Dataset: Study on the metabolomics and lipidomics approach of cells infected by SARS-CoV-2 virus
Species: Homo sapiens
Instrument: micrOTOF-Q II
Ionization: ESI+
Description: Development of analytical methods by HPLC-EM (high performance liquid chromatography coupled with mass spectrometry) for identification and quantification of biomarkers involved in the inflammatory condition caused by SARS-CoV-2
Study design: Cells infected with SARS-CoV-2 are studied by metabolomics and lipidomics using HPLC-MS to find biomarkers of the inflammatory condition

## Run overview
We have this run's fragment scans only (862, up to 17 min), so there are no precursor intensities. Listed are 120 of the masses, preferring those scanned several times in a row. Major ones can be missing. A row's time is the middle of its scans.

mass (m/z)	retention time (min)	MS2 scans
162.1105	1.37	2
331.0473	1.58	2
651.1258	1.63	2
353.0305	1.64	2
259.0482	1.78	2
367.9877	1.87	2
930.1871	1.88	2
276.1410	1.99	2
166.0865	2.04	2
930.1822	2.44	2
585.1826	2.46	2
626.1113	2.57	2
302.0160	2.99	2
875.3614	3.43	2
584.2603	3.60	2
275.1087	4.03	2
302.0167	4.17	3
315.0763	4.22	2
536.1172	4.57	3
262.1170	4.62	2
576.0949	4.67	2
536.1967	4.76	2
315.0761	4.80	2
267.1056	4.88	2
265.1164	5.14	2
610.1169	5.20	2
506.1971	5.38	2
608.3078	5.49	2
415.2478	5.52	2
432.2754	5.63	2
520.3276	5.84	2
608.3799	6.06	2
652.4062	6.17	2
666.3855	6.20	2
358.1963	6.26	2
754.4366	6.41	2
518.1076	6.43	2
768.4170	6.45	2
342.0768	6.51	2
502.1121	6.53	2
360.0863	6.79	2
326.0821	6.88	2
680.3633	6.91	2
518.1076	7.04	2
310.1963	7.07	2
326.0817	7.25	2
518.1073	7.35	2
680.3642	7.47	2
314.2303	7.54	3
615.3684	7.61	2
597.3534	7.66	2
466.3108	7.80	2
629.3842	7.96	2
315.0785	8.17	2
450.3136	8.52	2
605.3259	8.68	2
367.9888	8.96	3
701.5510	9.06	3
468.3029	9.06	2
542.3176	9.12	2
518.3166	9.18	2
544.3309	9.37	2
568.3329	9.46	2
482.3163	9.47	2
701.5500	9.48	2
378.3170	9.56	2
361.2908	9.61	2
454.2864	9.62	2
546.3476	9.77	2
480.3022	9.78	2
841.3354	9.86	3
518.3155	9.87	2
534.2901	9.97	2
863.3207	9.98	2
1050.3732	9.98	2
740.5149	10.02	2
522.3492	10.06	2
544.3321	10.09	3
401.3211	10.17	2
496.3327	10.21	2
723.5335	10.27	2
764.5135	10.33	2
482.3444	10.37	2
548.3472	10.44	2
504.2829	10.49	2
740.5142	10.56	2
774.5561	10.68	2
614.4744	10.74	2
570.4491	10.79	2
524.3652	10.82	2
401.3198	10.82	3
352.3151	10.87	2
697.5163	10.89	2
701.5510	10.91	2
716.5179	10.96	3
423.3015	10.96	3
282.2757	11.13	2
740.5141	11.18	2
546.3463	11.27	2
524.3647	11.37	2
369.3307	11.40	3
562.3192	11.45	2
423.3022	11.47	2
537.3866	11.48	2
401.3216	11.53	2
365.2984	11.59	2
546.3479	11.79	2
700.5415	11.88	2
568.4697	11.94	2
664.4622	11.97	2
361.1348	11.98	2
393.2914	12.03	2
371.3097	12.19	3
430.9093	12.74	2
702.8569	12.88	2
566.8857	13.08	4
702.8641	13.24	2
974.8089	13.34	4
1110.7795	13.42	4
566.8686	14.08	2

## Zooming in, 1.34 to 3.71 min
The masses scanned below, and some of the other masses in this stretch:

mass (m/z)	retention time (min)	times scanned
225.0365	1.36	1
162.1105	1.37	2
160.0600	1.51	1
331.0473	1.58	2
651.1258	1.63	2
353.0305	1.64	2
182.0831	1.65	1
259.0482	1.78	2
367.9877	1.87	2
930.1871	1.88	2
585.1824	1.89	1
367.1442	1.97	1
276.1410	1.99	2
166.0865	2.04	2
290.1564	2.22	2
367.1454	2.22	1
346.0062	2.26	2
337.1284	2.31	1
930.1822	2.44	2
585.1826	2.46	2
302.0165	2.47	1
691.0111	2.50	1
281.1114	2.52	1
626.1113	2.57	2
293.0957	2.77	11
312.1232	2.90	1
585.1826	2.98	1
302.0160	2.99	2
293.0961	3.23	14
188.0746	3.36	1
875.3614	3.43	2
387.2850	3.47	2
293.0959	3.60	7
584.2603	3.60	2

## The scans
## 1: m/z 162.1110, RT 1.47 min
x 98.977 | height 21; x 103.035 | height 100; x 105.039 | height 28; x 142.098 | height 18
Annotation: Composition C7H16NO3+; not identified further. Some main peaks are unassigned, so the spectrum may be mixed.

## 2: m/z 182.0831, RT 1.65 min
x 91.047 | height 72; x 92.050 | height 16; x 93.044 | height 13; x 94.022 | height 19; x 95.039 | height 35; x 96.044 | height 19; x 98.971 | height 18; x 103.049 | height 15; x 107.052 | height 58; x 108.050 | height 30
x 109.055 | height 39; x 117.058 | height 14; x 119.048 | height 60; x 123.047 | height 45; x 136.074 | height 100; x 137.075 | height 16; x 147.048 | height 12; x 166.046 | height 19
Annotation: Losses from the precursor: C2H5NO2 to 107.052.

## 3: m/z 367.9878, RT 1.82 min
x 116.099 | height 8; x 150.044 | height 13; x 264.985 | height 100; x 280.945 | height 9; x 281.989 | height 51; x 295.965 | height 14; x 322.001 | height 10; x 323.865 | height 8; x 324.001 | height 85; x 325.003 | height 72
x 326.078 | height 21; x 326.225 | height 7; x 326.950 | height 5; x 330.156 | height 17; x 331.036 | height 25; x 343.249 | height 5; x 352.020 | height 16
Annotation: Losses from the precursor: CO2 to 324.001, C3H2O3 to 281.989.

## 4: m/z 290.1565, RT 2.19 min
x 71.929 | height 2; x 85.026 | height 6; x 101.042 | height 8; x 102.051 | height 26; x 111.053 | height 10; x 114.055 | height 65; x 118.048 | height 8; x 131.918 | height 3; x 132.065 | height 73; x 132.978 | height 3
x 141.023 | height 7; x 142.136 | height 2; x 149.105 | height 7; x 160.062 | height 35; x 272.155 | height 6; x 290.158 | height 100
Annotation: No annotation.

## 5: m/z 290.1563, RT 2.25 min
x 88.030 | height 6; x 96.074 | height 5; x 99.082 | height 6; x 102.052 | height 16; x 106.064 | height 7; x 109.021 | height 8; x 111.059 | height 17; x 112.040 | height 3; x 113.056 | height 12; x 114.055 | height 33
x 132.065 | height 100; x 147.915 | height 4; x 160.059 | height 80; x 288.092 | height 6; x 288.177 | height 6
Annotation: Fragments with one fitting formula: 106.064 C7H8N+.

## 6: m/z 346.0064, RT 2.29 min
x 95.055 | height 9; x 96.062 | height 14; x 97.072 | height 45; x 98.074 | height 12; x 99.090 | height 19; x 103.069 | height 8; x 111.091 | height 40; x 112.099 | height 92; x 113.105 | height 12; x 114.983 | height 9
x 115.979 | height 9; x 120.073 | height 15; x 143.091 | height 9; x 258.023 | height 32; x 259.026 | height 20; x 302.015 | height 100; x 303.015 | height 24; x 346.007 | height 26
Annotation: Fragments with one fitting formula: 143.091 C5H11N4O+, 111.091 C6H11N2+, 99.090 C5H11N2+.

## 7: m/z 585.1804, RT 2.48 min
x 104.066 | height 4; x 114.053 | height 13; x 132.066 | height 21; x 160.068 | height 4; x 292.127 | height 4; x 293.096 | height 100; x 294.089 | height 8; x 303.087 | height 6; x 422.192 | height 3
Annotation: Ion formula probably C20H33N4O16+. Another ion of the same compound would help confirm this. Estimated probability 0.54.
Assigned peaks:
  303.087: C17H11N4O2+
  293.096: C10H17N2O8+
  292.127: C14H18N3O4+

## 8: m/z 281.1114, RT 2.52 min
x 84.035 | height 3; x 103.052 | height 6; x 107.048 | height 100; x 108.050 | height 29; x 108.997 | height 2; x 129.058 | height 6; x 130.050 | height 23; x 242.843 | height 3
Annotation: Ion formula probably C13H17N2O5+. The call may need more than this one scan. Estimated probability 0.77.
Candidates for C13H16N2O5 [M+H]+, with the chance of each:
  0.51 Asp-Phe, NC(CC(=O)O)C(=O)NC(Cc1ccccc1)C(=O)O
  0.11 beta-aspartyl-phenylalanine, NC(CC(=O)NC(Cc1ccccc1)C(=O)O)C(=O)O
  0.38 none of these
Assigned peaks:
  130.050: C5H8NO3+ (loss of C8H9NO2)
  107.048: C7H7O+ (loss of C6H10N2O4)

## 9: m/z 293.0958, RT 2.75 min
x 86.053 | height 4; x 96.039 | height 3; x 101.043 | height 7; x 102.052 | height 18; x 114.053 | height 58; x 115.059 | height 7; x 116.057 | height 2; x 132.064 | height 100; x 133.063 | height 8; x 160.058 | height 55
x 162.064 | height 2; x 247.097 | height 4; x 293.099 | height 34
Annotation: [M+H]+ of C10H16N2O8, probably EDTA, O=C(O)CN(CCN(CC(=O)O)CC(=O)O)CC(=O)O. Estimated probability 0.80. Likely class: Carboxylic acids and derivatives. This scan alone may not settle the call.
Candidates for C10H16N2O8 [M+H]+, with the chance of each:
  0.80 EDTA, O=C(O)CN(CCN(CC(=O)O)CC(=O)O)CC(=O)O
  0.20 none of these
Assigned peaks:
  293.099: C10H17N2O8+ precursor
  132.064: C5H10NO3+ (loss of C5H7NO5)
  114.053: C5H8NO2+ (loss of C5H9NO6)

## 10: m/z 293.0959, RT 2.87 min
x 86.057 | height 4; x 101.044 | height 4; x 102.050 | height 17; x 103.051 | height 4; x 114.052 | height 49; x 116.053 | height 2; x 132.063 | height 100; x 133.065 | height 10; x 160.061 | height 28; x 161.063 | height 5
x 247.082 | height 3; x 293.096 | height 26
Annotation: Ion formula probably C10H17N2O8+. This scan alone may not settle the call.

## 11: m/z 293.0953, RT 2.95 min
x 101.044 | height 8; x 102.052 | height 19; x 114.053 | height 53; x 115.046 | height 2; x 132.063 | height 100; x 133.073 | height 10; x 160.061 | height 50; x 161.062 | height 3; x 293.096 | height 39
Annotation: Ion formula probably C10H17N2O8+. This scan alone may not settle the call.

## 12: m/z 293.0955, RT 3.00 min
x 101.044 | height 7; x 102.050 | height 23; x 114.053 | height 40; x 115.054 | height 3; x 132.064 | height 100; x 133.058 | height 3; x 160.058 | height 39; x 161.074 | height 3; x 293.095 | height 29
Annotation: Ion formula probably C10H17N2O8+. This scan alone may not settle the call.

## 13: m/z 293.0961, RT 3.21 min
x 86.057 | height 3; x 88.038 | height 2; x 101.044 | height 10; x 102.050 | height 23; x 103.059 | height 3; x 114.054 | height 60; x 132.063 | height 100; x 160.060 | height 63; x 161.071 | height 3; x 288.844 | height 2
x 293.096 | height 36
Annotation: Composition C10H17N2O8+; not identified further. This scan alone may not settle the call.

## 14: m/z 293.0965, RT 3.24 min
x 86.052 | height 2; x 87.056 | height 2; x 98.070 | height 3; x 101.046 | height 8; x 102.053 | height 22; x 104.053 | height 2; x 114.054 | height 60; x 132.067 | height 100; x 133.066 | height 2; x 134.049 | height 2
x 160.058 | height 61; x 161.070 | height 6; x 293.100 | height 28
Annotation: [M+H]+ of C10H16N2O8, probably EDTA, O=C(O)CN(CCN(CC(=O)O)CC(=O)O)CC(=O)O. Estimated probability 0.71. Likely class: Carboxylic acids and derivatives. This scan alone may not settle the call.
Candidates for C10H16N2O8 [M+H]+, with the chance of each:
  0.71 EDTA, O=C(O)CN(CCN(CC(=O)O)CC(=O)O)CC(=O)O
  0.05 O=CC(O)N(CCN(CC(=O)O)CC(=O)O)CC(=O)O
  0.24 none of these
Assigned peaks:
  161.070: C9H9N2O+
  132.067: C8H8N2+•
  114.054: C5H8NO2+ (loss of C5H9NO6)

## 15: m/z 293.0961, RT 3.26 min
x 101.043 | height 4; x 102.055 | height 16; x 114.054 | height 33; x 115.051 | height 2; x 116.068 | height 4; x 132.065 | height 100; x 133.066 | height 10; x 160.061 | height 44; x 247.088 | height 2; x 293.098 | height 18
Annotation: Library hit: EDTA; C10H16N2O8; [M+H]+; O=C(O)CN(CCN(CC(=O)O)CC(=O)O)CC(=O)O.
Assigned peaks:
  293.098: C10H17N2O8+ precursor
  160.061: C9H8N2O+•
  132.065: C5H10NO3+ (loss of C5H7NO5)
  114.054: C5H8NO2+ (loss of C5H9NO6)

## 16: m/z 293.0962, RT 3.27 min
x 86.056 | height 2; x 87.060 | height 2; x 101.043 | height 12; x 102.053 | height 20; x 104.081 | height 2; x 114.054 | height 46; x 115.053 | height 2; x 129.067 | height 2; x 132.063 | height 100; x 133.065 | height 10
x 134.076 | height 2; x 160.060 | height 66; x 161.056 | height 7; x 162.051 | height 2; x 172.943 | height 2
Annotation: C10H16N2O8, seen as [M+H]+; assigned to EDTA, O=C(O)CN(CCN(CC(=O)O)CC(=O)O)CC(=O)O. Estimated probability 0.94. Likely class: Carboxylic acids and derivatives.
Candidates for C10H16N2O8 [M+H]+, with the chance of each:
  0.94 EDTA, O=C(O)CN(CCN(CC(=O)O)CC(=O)O)CC(=O)O
  0.06 none of these
Assigned peaks:
  160.060: C6H10NO4+ from *CCN(CC(=O)O)CC(=O)O
  114.054: C5H8NO2+ (loss of C5H9NO6)
  102.053: C4H8NO2+ (loss of C6H9NO6)

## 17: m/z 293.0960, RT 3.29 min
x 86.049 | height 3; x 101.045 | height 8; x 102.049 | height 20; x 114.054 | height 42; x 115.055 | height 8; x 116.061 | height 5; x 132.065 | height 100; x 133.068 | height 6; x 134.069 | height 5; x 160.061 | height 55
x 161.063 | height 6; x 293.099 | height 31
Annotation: C10H16N2O8, seen as [M+H]+; assigned to EDTA, O=C(O)CN(CCN(CC(=O)O)CC(=O)O)CC(=O)O. Estimated probability 0.95. Likely class: Carboxylic acids and derivatives.
Candidates for C10H16N2O8 [M+H]+, with the chance of each:
  0.95 EDTA, O=C(O)CN(CCN(CC(=O)O)CC(=O)O)CC(=O)O
  0.05 none of these
Assigned peaks:
  293.099: C10H17N2O8+ precursor
  132.065: C5H10NO3+ (loss of C5H7NO5)
  114.054: C5H8NO2+ (loss of C5H9NO6)

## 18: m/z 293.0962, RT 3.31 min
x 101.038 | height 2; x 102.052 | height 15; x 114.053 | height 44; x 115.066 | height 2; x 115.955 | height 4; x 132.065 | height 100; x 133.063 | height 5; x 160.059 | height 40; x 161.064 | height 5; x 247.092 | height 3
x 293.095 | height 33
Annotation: C10H16N2O8, seen as [M+H]+; assigned to EDTA, O=C(O)CN(CCN(CC(=O)O)CC(=O)O)CC(=O)O. Estimated probability 0.95. Likely class: Carboxylic acids and derivatives.
Candidates for C10H16N2O8 [M+H]+, with the chance of each:
  0.95 EDTA, O=C(O)CN(CCN(CC(=O)O)CC(=O)O)CC(=O)O
  0.05 none of these
Assigned peaks:
  293.095: C10H17N2O8+ precursor
  160.059: C6H10NO4+ from *CCN(CC(=O)O)CC(=O)O
  133.063: C9H9O+
  132.065: C5H10NO3+ (loss of C5H7NO5)

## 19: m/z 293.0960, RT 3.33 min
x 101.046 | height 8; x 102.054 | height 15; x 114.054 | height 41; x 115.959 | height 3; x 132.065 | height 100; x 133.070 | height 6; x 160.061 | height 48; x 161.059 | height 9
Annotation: Neutral formula C10H16N2O8 ([M+H]+); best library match EDTA, SMILES O=C(O)CN(CCN(CC(=O)O)CC(=O)O)CC(=O)O. (Organic acids and derivatives > Carboxylic acids and derivatives).
Assigned peaks:
  160.061: C9H8N2O+•
  132.065: C5H10NO3+ (loss of C5H7NO5)
  114.054: C5H8NO2+ (loss of C5H9NO6)
  102.054: C4H8NO2+ (loss of C6H9NO6)

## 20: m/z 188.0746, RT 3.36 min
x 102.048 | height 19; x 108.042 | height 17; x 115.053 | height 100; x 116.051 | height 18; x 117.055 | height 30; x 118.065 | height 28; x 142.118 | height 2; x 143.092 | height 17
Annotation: No annotation.

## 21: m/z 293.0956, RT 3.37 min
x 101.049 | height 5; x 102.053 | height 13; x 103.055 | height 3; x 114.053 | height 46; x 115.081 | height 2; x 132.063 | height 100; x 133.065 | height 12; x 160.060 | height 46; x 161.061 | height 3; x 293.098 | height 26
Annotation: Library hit: EDTA; C10H16N2O8; [M+H]+; O=C(O)CN(CCN(CC(=O)O)CC(=O)O)CC(=O)O.
Assigned peaks:
  293.098: C10H17N2O8+ precursor
  160.060: C6H10NO4+ from *CCN(CC(=O)O)CC(=O)O
  114.053: C5H8NO2+ (loss of C5H9NO6)
  102.053: C4H8NO2+ (loss of C6H9NO6)

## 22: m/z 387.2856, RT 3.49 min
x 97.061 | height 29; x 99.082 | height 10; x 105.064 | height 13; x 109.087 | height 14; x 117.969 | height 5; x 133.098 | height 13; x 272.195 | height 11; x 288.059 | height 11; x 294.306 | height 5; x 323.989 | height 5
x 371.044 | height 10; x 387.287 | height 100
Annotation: Ion formula probably C25H39O3+. This scan alone may not settle the call.

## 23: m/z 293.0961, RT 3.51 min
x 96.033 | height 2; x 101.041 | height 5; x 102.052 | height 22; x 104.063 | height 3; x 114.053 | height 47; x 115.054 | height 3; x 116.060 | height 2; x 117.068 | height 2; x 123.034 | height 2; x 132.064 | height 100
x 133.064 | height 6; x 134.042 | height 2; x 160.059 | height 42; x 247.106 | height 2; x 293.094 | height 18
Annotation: [M+H]+ of C10H16N2O8; best candidate, uncertain: EDTA, O=C(O)CN(CCN(CC(=O)O)CC(=O)O)CC(=O)O. This scan alone may not settle the call. Estimated probability 0.70.
Candidates for C10H16N2O8 [M+H]+, with the chance of each:
  0.70 EDTA, O=C(O)CN(CCN(CC(=O)O)CC(=O)O)CC(=O)O
  0.04 O=COCN(CCN(CC(=O)O)CC(=O)O)CC(=O)O
  0.04 O=CC(O)N(CCN(CC(=O)O)CC(=O)O)CC(=O)O
  0.22 none of these
Assigned peaks:
  293.094: C10H17N2O8+ precursor
  160.059: C6H10NO4+ (loss of C4H7NO4)
  133.064: C9H9O+
  132.064: C5H10NO3+ (loss of C5H7NO5)

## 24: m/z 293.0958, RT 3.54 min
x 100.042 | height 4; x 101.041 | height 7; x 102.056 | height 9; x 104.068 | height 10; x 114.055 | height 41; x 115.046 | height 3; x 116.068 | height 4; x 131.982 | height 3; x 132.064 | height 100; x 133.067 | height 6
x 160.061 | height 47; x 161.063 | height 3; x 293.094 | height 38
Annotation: [M+H]+ of C10H16N2O8, probably EDTA, O=C(O)CN(CCN(CC(=O)O)CC(=O)O)CC(=O)O. This scan alone may not settle the call. Estimated probability 0.70.
Candidates for C10H16N2O8 [M+H]+, with the chance of each:
  0.70 EDTA, O=C(O)CN(CCN(CC(=O)O)CC(=O)O)CC(=O)O
  0.04 O=COCN(CCN(CC(=O)O)CC(=O)O)CC(=O)O
  0.04 O=CC(O)N(CCN(CC(=O)O)CC(=O)O)CC(=O)O
  0.22 none of these
Assigned peaks:
  293.094: C10H17N2O8+ precursor
  160.061: C9H8N2O+•
  132.064: C5H10NO3+ (loss of C5H7NO5)
  114.055: C5H8NO2+ (loss of C5H9NO6)

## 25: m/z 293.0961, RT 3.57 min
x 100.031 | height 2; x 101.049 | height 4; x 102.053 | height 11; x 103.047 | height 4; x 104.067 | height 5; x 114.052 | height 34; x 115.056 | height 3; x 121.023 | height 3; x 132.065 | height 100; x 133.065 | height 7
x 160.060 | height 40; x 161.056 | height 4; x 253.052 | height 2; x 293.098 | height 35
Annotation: [M+H]+ of C10H16N2O8, probably EDTA, O=C(O)CN(CCN(CC(=O)O)CC(=O)O)CC(=O)O. This scan alone may not settle the call. Estimated probability 0.70.
Candidates for C10H16N2O8 [M+H]+, with the chance of each:
  0.70 EDTA, O=C(O)CN(CCN(CC(=O)O)CC(=O)O)CC(=O)O
  0.04 O=COCN(CCN(CC(=O)O)CC(=O)O)CC(=O)O
  0.04 O=CC(O)N(CCN(CC(=O)O)CC(=O)O)CC(=O)O
  0.22 none of these
Assigned peaks:
  293.098: C10H17N2O8+ precursor
  160.060: C6H10NO4+ from *CCN(CC(=O)O)CC(=O)O
  132.065: C5H10NO3+ (loss of C5H7NO5)

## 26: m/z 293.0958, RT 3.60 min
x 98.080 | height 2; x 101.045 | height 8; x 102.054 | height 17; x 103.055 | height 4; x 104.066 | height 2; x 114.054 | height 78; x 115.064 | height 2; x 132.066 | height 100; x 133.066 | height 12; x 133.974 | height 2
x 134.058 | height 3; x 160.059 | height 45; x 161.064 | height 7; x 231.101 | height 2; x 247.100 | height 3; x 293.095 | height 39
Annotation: C10H16N2O8, seen as [M+H]+; assigned to EDTA, O=C(O)CN(CCN(CC(=O)O)CC(=O)O)CC(=O)O. Estimated probability 0.95. Likely class: Carboxylic acids and derivatives.
Candidates for C10H16N2O8 [M+H]+, with the chance of each:
  0.95 EDTA, O=C(O)CN(CCN(CC(=O)O)CC(=O)O)CC(=O)O
  0.05 none of these
Assigned peaks:
  293.095: C10H17N2O8+ precursor
  160.059: C6H10NO4+ from *CCN(CC(=O)O)CC(=O)O
  132.066: C5H10NO3+ (loss of C5H7NO5)
  114.054: C5H8NO2+ (loss of C5H9NO6)
  102.054: C4H8NO2+ (loss of C6H9NO6)

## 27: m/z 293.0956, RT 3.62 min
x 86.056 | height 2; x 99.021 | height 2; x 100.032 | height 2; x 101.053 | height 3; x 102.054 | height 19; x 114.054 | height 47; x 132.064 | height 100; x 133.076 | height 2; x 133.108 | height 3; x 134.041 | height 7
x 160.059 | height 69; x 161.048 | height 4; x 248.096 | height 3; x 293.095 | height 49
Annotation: Level 2: EDTA | C10H16N2O8 | [M+H]+ | O=C(O)CN(CCN(CC(=O)O)CC(=O)O)CC(=O)O.
Assigned peaks:
  293.095: C10H17N2O8+ precursor
  160.059: C6H10NO4+ from *CCN(CC(=O)O)CC(=O)O
  132.064: C5H10NO3+ (loss of C5H7NO5)
  114.054: C5H8NO2+ (loss of C5H9NO6)
  102.054: C4H8NO2+ (loss of C6H9NO6)

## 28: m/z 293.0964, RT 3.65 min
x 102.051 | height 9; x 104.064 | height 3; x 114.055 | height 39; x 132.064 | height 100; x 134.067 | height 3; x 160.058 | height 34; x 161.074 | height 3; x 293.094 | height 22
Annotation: [M+H]+ of C10H16N2O8; best candidate, uncertain: EDTA, O=C(O)CN(CCN(CC(=O)O)CC(=O)O)CC(=O)O. This scan alone may not settle the call. Estimated probability 0.69.
Candidates for C10H16N2O8 [M+H]+, with the chance of each:
  0.69 EDTA, O=C(O)CN(CCN(CC(=O)O)CC(=O)O)CC(=O)O
  0.04 O=COCN(CCN(CC(=O)O)CC(=O)O)CC(=O)O
  0.04 O=CC(O)N(CCN(CC(=O)O)CC(=O)O)CC(=O)O
  0.23 none of these
Assigned peaks:
  293.094: C10H17N2O8+ precursor
  132.064: C5H10NO3+ (loss of C5H7NO5)

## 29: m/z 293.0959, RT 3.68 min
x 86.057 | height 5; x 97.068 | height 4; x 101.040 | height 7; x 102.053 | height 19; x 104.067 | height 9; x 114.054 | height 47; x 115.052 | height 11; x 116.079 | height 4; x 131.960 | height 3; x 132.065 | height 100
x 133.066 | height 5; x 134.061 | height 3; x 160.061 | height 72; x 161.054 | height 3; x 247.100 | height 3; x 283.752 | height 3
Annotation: [M+H]+ of C10H16N2O8, probably EDTA, O=C(O)CN(CCN(CC(=O)O)CC(=O)O)CC(=O)O. Estimated probability 0.71. Likely class: Carboxylic acids and derivatives. This scan alone may not settle the call.
Candidates for C10H16N2O8 [M+H]+, with the chance of each:
  0.71 EDTA, O=C(O)CN(CCN(CC(=O)O)CC(=O)O)CC(=O)O
  0.05 O=CC(O)N(CCN(CC(=O)O)CC(=O)O)CC(=O)O
  0.24 none of these
Assigned peaks:
  132.065: C5H10NO3+ (loss of C5H7NO5)
  114.054: C5H8NO2+ (loss of C5H9NO6)
  102.053: C4H8NO2+ (loss of C6H9NO6)

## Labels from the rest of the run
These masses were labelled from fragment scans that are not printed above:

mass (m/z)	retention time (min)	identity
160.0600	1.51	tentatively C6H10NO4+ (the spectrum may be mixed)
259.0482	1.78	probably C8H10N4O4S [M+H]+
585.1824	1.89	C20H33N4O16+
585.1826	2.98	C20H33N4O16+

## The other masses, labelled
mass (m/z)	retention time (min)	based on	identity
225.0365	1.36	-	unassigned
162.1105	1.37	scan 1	probably C7H16NO3+ (the spectrum may be mixed)
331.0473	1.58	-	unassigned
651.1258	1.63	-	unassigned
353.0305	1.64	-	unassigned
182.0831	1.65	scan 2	unassigned
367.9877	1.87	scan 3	unassigned
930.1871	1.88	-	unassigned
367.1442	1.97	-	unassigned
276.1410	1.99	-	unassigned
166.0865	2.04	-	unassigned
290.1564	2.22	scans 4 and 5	unassigned
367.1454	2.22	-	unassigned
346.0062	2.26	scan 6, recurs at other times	unassigned (perhaps background, or a peak's tail)
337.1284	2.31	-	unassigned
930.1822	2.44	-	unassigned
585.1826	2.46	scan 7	tentatively C20H33N4O16+
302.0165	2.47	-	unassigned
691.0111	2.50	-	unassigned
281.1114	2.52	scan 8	tentatively C13H17N2O5+
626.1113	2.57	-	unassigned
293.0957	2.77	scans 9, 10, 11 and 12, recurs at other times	likely EDTA, C10H16N2O8 [M+H]+, usually a lab contaminant (perhaps background, or a peak's tail)
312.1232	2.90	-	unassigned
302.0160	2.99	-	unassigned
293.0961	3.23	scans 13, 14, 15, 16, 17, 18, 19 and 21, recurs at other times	likely EDTA, C10H16N2O8 [M+H]+, usually a lab contaminant (perhaps background, or a peak's tail)
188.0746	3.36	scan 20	unassigned
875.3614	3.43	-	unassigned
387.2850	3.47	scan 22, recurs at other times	tentatively C25H39O3+ (perhaps background, or a peak's tail)
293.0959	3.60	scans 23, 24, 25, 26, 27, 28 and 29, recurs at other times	likely EDTA, C10H16N2O8 [M+H]+, usually a lab contaminant (perhaps background, or a peak's tail)
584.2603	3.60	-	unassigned